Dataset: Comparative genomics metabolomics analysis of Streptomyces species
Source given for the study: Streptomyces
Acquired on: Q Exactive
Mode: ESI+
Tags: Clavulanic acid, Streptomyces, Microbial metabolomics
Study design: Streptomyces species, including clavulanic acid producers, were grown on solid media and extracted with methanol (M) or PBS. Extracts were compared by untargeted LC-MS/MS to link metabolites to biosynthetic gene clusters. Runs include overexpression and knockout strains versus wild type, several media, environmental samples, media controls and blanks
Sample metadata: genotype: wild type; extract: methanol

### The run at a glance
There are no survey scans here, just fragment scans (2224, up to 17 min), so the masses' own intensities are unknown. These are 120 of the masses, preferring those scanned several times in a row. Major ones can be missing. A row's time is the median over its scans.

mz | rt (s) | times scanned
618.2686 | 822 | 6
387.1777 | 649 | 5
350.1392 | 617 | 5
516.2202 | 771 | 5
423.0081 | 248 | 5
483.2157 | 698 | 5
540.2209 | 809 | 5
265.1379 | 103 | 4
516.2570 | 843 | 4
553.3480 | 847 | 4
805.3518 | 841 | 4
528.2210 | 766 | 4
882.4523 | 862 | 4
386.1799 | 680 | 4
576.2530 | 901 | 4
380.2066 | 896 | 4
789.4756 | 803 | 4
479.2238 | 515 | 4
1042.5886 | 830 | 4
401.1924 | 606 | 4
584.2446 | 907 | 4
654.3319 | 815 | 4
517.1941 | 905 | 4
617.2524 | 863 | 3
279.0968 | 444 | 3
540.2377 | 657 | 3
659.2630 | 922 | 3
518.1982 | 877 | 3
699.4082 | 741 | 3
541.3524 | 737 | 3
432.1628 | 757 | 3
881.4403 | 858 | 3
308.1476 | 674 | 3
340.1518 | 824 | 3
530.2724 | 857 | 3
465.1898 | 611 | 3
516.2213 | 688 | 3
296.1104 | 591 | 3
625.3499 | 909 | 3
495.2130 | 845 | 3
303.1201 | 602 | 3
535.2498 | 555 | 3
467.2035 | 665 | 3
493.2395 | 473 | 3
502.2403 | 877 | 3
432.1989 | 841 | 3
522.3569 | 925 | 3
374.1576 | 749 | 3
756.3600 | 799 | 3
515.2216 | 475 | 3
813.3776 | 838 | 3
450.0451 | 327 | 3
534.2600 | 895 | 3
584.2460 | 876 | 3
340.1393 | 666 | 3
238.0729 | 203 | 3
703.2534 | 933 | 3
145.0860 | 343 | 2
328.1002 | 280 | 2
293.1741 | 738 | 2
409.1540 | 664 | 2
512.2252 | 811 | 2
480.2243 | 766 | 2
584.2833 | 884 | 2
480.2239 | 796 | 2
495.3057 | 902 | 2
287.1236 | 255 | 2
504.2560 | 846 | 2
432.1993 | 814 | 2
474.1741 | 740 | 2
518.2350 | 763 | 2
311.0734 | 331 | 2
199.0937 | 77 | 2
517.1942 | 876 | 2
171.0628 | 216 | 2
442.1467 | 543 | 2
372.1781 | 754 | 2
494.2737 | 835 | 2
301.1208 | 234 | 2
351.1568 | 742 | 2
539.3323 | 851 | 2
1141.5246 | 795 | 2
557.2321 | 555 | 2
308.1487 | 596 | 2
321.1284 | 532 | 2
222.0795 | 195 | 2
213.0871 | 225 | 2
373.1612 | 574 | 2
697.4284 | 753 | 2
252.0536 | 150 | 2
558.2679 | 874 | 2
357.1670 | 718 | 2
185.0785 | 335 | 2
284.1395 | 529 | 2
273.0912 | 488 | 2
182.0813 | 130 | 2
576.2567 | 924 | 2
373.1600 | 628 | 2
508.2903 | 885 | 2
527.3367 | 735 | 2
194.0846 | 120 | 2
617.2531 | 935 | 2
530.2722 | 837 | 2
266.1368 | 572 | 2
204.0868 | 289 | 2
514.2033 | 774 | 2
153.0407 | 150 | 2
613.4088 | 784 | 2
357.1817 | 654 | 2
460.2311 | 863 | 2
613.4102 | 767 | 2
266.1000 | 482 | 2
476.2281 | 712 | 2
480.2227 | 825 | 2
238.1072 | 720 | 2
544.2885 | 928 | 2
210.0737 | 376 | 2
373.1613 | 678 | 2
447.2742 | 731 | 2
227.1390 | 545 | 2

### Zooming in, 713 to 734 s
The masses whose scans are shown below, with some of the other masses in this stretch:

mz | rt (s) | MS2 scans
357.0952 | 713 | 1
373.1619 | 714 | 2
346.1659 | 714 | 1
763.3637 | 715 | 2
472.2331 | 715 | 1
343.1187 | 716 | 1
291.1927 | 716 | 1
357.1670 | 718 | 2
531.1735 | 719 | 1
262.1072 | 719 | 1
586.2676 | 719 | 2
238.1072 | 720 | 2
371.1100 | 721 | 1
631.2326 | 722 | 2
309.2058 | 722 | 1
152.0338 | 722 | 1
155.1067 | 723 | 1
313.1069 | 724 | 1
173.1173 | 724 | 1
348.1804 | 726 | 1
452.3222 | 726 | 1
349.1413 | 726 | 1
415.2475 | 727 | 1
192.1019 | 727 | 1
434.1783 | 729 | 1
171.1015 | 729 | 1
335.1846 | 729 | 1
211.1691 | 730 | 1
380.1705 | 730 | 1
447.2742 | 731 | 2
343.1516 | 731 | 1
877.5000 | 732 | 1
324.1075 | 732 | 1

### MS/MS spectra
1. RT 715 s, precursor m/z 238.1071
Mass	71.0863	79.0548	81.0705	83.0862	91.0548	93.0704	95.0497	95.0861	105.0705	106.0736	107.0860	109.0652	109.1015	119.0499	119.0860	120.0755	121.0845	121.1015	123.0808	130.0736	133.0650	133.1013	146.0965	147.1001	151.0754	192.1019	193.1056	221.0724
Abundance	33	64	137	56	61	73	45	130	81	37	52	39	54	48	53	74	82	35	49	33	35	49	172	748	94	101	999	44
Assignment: Best ion formula, uncertain: C12H16NO4+.

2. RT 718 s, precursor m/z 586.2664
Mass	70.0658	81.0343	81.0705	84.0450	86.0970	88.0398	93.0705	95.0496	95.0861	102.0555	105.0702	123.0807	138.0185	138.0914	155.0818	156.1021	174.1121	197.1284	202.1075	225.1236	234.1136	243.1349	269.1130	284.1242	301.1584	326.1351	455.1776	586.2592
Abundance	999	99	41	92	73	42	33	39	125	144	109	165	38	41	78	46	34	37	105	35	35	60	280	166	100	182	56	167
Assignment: By mass alone: 155.0818 C7H11N2O2+, 123.0807 C8H11O+, 105.0702 C8H9+, 102.0555 C4H8NO2+, 95.0861 C7H11+, 86.0970 C5H12N+, 84.0450 C4H6NO+, 70.0658 C4H8N+. Possible markers: 70.0658 (proline immonium). Candidate ion formulas, none certain: C32H36N5O6+ 0.10. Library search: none.

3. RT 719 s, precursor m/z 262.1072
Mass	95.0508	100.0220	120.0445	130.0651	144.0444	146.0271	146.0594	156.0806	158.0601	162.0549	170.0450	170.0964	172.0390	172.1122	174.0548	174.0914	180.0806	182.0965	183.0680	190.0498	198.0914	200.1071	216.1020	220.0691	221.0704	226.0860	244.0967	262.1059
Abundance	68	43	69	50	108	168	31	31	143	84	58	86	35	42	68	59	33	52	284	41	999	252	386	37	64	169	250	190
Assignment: Likely formula C14H15NO4 ([M+H]+, ion C14H16NO4+).
Peaks: 120.0445: C7H6NO+; 130.0651: C9H8N+; 144.0444: C9H6NO+; 158.0601: C10H8NO+; 162.0549: C9H8NO2+; 170.0450: C7H8NO4+; 170.0964: C12H12N+; 172.1122: C12H14N+; 174.0548: C10H8NO2+; 174.0914: C11H12NO+; 182.0965: C13H12N+; 183.0680: C12H9NO+•; 190.0498: C10H8NO3+; 198.0914: C13H12NO+; 200.1071: C13H14NO+; 216.1020: C13H14NO2+; 226.0860: C14H12NO2+; 244.0967: C14H14NO3+; 262.1059: precursor

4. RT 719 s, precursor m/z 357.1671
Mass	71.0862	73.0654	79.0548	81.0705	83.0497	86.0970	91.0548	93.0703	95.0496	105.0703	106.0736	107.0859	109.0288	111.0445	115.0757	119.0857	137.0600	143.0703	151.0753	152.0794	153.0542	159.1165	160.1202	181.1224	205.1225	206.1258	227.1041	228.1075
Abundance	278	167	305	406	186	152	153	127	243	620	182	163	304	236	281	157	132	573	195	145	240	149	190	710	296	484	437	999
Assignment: By mass alone: 143.0703 C7H11O3+, 119.0857 C9H11+, 115.0757 C6H11O2+, 111.0445 C6H7O2+, 109.0288 C6H5O2+, 107.0859 C8H11+, 105.0703 C8H9+, 95.0496 C6H7O+, 93.0703 C7H9+, 91.0548 C7H7+, 86.0970 C5H12N+, 83.0497 C5H7O+, 81.0705 C6H9+, 79.0548 C6H7+, 73.0654 C4H9O+, 71.0862 C5H11+. Possible markers: 91.0548 (benzyl or tropylium), 86.0970 (leucine or isoleucine immonium). No formula scored well. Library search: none.

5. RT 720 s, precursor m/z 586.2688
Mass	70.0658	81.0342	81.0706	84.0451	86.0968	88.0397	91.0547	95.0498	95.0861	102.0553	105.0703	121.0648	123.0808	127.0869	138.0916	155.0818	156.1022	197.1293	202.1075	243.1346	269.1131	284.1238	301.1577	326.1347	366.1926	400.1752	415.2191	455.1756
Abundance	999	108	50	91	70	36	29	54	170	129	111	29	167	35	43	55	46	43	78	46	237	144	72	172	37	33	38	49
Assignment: By mass alone: 155.0818 C7H11N2O2+, 123.0808 C8H11O+, 105.0703 C8H9+, 102.0553 C4H8NO2+, 95.0861 C7H11+, 95.0498 C6H7O+, 86.0968 C5H12N+, 84.0451 C4H6NO+, 81.0706 C6H9+, 81.0342 C5H5O+, 70.0658 C4H8N+. Possible markers: 70.0658 (proline immonium). No formula scored well. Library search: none.

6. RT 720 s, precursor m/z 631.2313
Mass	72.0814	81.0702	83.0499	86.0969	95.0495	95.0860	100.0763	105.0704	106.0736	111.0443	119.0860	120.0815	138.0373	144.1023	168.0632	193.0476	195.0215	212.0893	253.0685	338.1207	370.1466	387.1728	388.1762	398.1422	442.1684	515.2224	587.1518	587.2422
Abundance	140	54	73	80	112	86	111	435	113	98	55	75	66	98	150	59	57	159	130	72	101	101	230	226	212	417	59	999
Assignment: Precursor loses CO2 to 587.2422. By mass alone: 144.1023 C7H14NO2+, 120.0815 C8H10N+, 119.0860 C9H11+, 111.0443 C6H7O2+, 105.0704 C8H9+, 100.0763 C5H10NO+, 95.0860 C7H11+, 95.0495 C6H7O+, 86.0969 C5H12N+, 81.0702 C6H9+, 72.0814 C4H10N+. No formula scored well. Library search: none.

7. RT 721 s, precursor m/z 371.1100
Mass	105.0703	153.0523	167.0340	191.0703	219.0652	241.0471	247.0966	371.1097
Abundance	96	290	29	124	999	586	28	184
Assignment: Candidate ion formulas, none certain: C18H20NaO7+ 0.65. Top candidate: [M+Na]+ of C18H20O7. Under C18H20NaO7+: fragment formulas: 241.0471 C12H10NaO4+, 219.0652 C12H11O4+, 191.0703 C11H11O3+, 153.0523 C6H10NaO3+, 105.0703 C8H9+. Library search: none.

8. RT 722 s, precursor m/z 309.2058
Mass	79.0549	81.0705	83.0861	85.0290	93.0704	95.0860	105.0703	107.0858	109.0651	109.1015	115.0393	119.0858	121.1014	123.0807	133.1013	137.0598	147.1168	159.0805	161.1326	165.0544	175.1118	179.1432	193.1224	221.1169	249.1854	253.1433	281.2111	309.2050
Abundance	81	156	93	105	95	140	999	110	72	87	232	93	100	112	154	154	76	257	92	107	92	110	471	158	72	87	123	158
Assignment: Best ion formula, uncertain: C18H29O4+.
Peaks: 79.0549: C6H7+; 81.0705: C6H9+; 83.0861: C6H11+; 85.0290: C4H5O2+; 93.0704: C7H9+; 95.0860: C7H11+; 105.0703: C8H9+; 107.0858: C8H11+; 109.0651: C7H9O+; 109.1015: C8H13+; 115.0393: C5H7O3+; 119.0858: C9H11+; 121.1014: C9H13+; 123.0807: C8H11O+; 133.1013: C10H13+; 137.0598: C8H9O2+; 147.1168: C11H15+; 159.0805: C11H11O+; 161.1326: C12H17+; 165.0544: C9H9O3+; 175.1118: C12H15O+; 179.1432: C12H19O+; 193.1224: C12H17O2+; 221.1169: C13H17O3+; 249.1854: C16H25O2+; 253.1433: C14H21O4+; 281.2111: C17H29O3+; 309.2050: precursor

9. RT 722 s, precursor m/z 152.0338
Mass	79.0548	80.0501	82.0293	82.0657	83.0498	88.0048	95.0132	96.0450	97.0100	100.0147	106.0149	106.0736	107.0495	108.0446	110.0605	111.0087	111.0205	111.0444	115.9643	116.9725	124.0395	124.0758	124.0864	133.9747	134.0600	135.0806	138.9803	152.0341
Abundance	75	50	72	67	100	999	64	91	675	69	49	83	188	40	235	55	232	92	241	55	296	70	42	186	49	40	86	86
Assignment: Best ion formula, uncertain: C7H6NO3+. The call may need more than this one scan. Some main peaks are unassigned, so the spectrum may be mixed.

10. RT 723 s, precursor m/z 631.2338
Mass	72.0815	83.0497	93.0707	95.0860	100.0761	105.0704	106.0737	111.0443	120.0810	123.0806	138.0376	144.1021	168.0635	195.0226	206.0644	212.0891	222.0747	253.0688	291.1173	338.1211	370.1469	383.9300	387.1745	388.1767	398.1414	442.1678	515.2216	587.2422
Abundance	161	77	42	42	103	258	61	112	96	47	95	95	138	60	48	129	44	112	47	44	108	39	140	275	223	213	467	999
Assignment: By mass alone: 144.1021 C7H14NO2+, 120.0810 C8H10N+, 111.0443 C6H7O2+, 105.0704 C8H9+, 100.0761 C5H10NO+, 83.0497 C5H7O+. No formula scored well. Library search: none.

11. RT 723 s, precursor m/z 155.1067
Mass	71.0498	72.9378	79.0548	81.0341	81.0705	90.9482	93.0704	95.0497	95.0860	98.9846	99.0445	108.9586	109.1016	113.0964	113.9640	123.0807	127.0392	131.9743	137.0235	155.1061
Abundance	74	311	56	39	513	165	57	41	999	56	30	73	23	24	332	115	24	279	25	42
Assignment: Ion formula C9H15O2+; adduct and structure open.
Peaks: 71.0498: C4H7O+; 79.0548: C6H7+; 81.0705: C6H9+; 93.0704: C7H9+; 95.0497: C6H7O+; 95.0860: C7H11+; 123.0807: C8H11O+; 155.1061: precursor

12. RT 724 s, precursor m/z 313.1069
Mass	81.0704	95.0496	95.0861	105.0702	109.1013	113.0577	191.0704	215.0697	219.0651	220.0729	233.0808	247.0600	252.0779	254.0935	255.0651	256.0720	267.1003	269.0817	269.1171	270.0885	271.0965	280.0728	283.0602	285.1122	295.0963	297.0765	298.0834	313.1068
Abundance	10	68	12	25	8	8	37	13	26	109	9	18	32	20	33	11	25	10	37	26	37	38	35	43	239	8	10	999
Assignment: Ion formula C18H17O5+; adduct and structure open.
Peaks: 81.0704: C6H9+; 95.0496: C6H7O+; 95.0861: C7H11+; 105.0702: C8H9+; 191.0704: C11H11O3+; 219.0651: C12H11O4+; 220.0729: C12H12O4+•; 247.0600: C13H11O5+; 252.0779: C16H12O3+•; 255.0651: C15H11O4+; 269.0817: C16H13O4+; 269.1171: C17H17O3+; 270.0885: C16H14O4+•; 271.0965: C16H15O4+; 280.0728: C17H12O4+•; 283.0602: C16H11O5+; 285.1122: C17H17O4+; 295.0963: C18H15O4+; 313.1068: precursor

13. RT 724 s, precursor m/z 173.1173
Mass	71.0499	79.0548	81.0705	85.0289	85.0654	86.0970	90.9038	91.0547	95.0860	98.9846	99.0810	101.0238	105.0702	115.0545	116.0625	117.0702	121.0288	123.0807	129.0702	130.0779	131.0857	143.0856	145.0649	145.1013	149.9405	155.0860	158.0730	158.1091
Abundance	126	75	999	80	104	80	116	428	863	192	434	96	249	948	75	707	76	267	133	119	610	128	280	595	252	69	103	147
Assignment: Likely formula C9H16O3 ([M+H]+, ion C9H17O3+).

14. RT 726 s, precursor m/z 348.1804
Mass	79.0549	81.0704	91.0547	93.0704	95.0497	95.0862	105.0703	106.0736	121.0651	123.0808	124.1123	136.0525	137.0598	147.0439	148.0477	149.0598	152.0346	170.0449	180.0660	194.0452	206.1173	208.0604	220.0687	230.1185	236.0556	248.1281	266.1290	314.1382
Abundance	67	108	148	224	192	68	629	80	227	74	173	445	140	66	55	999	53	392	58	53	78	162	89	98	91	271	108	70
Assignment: Likely formula C19H25NO5 ([M+H]+, ion C19H26NO5+).
Peaks: 79.0549: C6H7+; 81.0704: C6H9+; 91.0547: C7H7+; 93.0704: C7H9+; 95.0497: C6H7O+; 95.0862: C7H11+; 105.0703: C8H9+; 121.0651: C8H9O+; 123.0808: C8H11O+; 124.1123: C8H14N+; 136.0525: C8H8O2+•; 137.0598: C8H9O2+; 147.0439: C9H7O2+; 149.0598: C9H9O2+; 152.0346: C7H6NO3+; 170.0449: C7H8NO4+; 180.0660: C9H10NO3+; 194.0452: C9H8NO4+; 206.1173: C12H16NO2+; 208.0604: C10H10NO4+; 230.1185: C14H16NO2+; 236.0556: C11H10NO5+; 248.1281: C14H18NO3+; 314.1382: C18H20NO4+

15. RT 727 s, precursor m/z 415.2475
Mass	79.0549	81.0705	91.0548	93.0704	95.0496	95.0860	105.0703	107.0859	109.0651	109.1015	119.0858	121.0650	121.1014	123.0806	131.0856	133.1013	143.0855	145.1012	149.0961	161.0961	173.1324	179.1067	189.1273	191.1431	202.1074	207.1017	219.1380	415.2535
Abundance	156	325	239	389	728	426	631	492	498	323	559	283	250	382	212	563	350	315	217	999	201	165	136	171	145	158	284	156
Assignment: Ion formula C25H35O5+; adduct and structure open.
Peaks: 79.0549: C6H7+; 81.0705: C6H9+; 91.0548: C7H7+; 93.0704: C7H9+; 95.0496: C6H7O+; 95.0860: C7H11+; 105.0703: C8H9+; 107.0859: C8H11+; 109.0651: C7H9O+; 109.1015: C8H13+; 119.0858: C9H11+; 121.0650: C8H9O+; 121.1014: C9H13+; 123.0806: C8H11O+; 131.0856: C10H11+; 133.1013: C10H13+; 143.0855: C11H11+; 145.1012: C11H13+; 149.0961: C10H13O+; 161.0961: C11H13O+; 173.1324: C13H17+; 179.1067: C11H15O2+; 189.1273: C13H17O+; 191.1431: C13H19O+; 207.1017: C12H15O3+; 219.1380: C14H19O2+; 415.2535: precursor

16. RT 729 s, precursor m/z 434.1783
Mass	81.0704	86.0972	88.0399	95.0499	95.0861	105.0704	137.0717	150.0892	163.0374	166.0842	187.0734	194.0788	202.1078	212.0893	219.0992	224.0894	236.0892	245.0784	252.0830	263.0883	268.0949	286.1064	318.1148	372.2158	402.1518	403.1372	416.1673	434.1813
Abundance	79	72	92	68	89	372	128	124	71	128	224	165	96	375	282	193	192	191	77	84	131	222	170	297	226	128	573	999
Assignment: Precursor loses CH5N to 403.1372, CH4O to 402.1518. Candidate ion formulas, none certain: C18H24N7O6+ 0.63. Top candidate: [M+H]+ of C18H23N7O6. Under C18H24N7O6+: peaks explained: 416.1673 C18H22N7O5+, 403.1372 C17H19N6O6+, 402.1518 C17H20N7O5+, 268.0949 C12H10N7O+, 263.0883 C10H11N6O3+, 245.0784 C10H9N6O2+, 224.0894 C7H10N7O2+, 219.0992 C9H11N6O+, 202.1078 C9H16NO4+, 187.0734 C8H7N6+, 137.0717 C7H9N2O+, 105.0704 C8H9+, 95.0861 C7H11+, 95.0499 C6H7O+, 88.0399 C3H6NO2+, 86.0972 C5H12N+, 81.0704 C6H9+. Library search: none.

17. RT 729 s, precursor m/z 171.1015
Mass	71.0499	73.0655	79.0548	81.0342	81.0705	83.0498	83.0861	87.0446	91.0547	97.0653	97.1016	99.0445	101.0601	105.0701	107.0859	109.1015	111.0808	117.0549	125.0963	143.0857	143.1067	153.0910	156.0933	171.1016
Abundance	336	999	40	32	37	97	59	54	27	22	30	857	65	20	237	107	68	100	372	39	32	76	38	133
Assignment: Ion formula C9H15O3+; adduct and structure open.
Peaks: 71.0499: C4H7O+; 73.0655: C4H9O+; 79.0548: C6H7+; 83.0498: C5H7O+; 83.0861: C6H11+; 87.0446: C4H7O2+; 99.0445: C5H7O2+; 101.0601: C5H9O2+; 107.0859: C8H11+; 109.1015: C8H13+; 111.0808: C7H11O+; 117.0549: C5H9O3+; 125.0963: C8H13O+; 153.0910: C9H13O2+; 171.1016: precursor

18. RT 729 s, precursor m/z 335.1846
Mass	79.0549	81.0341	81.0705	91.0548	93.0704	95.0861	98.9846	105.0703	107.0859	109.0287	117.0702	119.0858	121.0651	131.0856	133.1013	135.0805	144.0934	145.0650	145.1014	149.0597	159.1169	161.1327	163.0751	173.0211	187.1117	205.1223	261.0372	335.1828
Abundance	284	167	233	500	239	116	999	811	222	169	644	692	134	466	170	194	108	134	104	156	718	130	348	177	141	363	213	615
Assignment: By mass alone: 161.1327 C12H17+, 159.1169 C12H15+, 145.1014 C11H13+, 135.0805 C9H11O+, 133.1013 C10H13+, 131.0856 C10H11+, 121.0651 C8H9O+, 119.0858 C9H11+, 117.0702 C9H9+, 109.0287 C6H5O2+, 107.0859 C8H11+, 105.0703 C8H9+, 95.0861 C7H11+, 93.0704 C7H9+, 91.0548 C7H7+, 81.0705 C6H9+, 81.0341 C5H5O+, 79.0549 C6H7+. Possible markers: 91.0548 (benzyl or tropylium). No formula scored well. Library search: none.

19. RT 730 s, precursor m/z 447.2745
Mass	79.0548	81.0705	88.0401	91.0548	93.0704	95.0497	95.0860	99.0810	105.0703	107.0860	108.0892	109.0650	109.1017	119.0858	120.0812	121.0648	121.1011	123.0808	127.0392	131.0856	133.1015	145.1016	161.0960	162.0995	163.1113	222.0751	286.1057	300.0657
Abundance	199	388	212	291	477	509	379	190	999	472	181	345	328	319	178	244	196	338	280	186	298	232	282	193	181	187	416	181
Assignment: By mass alone: 161.0960 C11H13O+, 145.1016 C11H13+, 133.1015 C10H13+, 131.0856 C10H11+, 127.0392 C6H7O3+, 123.0808 C8H11O+, 121.1011 C9H13+, 121.0648 C8H9O+, 120.0812 C8H10N+, 119.0858 C9H11+, 109.1017 C8H13+, 109.0650 C7H9O+, 107.0860 C8H11+, 105.0703 C8H9+, 99.0810 C6H11O+, 95.0860 C7H11+, 95.0497 C6H7O+, 93.0704 C7H9+, 91.0548 C7H7+, 81.0705 C6H9+, 79.0548 C6H7+. Possible markers: 120.0812 (phenylalanine immonium), 91.0548 (benzyl or tropylium). No formula scored well. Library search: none.

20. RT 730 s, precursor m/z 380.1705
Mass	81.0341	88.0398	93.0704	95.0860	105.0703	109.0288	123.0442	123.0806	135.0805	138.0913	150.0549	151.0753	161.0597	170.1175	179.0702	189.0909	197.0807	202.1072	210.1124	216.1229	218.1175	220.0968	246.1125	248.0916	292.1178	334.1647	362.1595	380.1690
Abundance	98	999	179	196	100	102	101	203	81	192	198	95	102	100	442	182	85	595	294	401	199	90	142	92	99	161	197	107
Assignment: Likely formula C19H25NO7 ([M+H]+, ion C19H26NO7+).
Peaks: 81.0341: C5H5O+; 88.0398: C3H6NO2+; 93.0704: C7H9+; 95.0860: C7H11+; 105.0703: C8H9+; 109.0288: C6H5O2+; 123.0442: C7H7O2+; 123.0806: C8H11O+; 135.0805: C9H11O+; 138.0913: C8H12NO+; 150.0549: C8H8NO2+; 151.0753: C9H11O2+; 161.0597: C10H9O2+; 170.1175: C9H16NO2+; 179.0702: C10H11O3+; 189.0909: C12H13O2+; 197.0807: C10H13O4+; 202.1072: C9H16NO4+; 210.1124: C11H16NO3+; 216.1229: C10H18NO4+; 218.1175: C13H16NO2+; 220.0968: C12H14NO3+; 246.1125: C14H16NO3+; 248.0916: C13H14NO4+; 292.1178: C15H18NO5+; 334.1647: C18H24NO5+; 362.1595: C19H24NO6+; 380.1690: precursor

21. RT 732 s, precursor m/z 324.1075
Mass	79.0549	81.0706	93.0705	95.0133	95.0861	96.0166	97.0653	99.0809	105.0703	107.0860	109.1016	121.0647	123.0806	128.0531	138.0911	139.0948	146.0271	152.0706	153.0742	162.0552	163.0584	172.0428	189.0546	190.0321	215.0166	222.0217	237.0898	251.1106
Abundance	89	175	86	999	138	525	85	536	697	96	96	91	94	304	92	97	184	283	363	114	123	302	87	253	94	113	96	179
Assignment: Precursor loses C6H10O5 to 162.0552. By mass alone: 152.0706 C8H10NO2+, 123.0806 C8H11O+, 121.0647 C8H9O+, 109.1016 C8H13+, 107.0860 C8H11+, 105.0703 C8H9+, 99.0809 C6H11O+, 97.0653 C6H9O+, 95.0861 C7H11+, 95.0133 C5H3O2+, 93.0705 C7H9+, 81.0706 C6H9+, 79.0549 C6H7+. No formula scored well. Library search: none.

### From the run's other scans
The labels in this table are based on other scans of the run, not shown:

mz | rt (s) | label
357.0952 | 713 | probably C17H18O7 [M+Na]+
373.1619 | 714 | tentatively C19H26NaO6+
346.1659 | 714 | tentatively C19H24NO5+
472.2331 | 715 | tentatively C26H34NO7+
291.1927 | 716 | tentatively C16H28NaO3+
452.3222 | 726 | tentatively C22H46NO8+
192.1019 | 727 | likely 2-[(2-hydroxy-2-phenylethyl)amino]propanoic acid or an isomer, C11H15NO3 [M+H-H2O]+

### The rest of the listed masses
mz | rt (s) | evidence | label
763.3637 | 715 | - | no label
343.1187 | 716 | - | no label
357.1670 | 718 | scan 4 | no label
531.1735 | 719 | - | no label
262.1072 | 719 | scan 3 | probably C14H15NO4 [M+H]+
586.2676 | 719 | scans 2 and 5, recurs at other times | no label (perhaps background, or a peak's tail)
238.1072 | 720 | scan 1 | tentatively C12H16NO4+
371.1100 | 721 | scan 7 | no label
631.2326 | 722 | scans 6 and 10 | no label
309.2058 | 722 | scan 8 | tentatively C18H29O4+
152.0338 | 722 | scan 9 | tentatively C7H6NO3+ (the spectrum may be mixed)
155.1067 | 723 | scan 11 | C9H15O2+
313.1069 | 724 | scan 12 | C18H17O5+
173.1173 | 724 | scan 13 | probably C9H16O3 [M+H]+
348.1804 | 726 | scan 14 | probably C19H25NO5 [M+H]+
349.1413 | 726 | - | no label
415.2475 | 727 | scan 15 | C25H35O5+
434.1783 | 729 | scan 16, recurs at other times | no label (perhaps background, or a peak's tail)
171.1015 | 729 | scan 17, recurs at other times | C9H15O3+ (perhaps background, or a peak's tail)
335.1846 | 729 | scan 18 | no label
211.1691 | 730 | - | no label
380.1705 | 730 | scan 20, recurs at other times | probably C19H25NO7 [M+H]+ (perhaps background, or a peak's tail)
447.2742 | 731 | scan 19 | no label
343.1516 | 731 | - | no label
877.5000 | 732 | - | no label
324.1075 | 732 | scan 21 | no label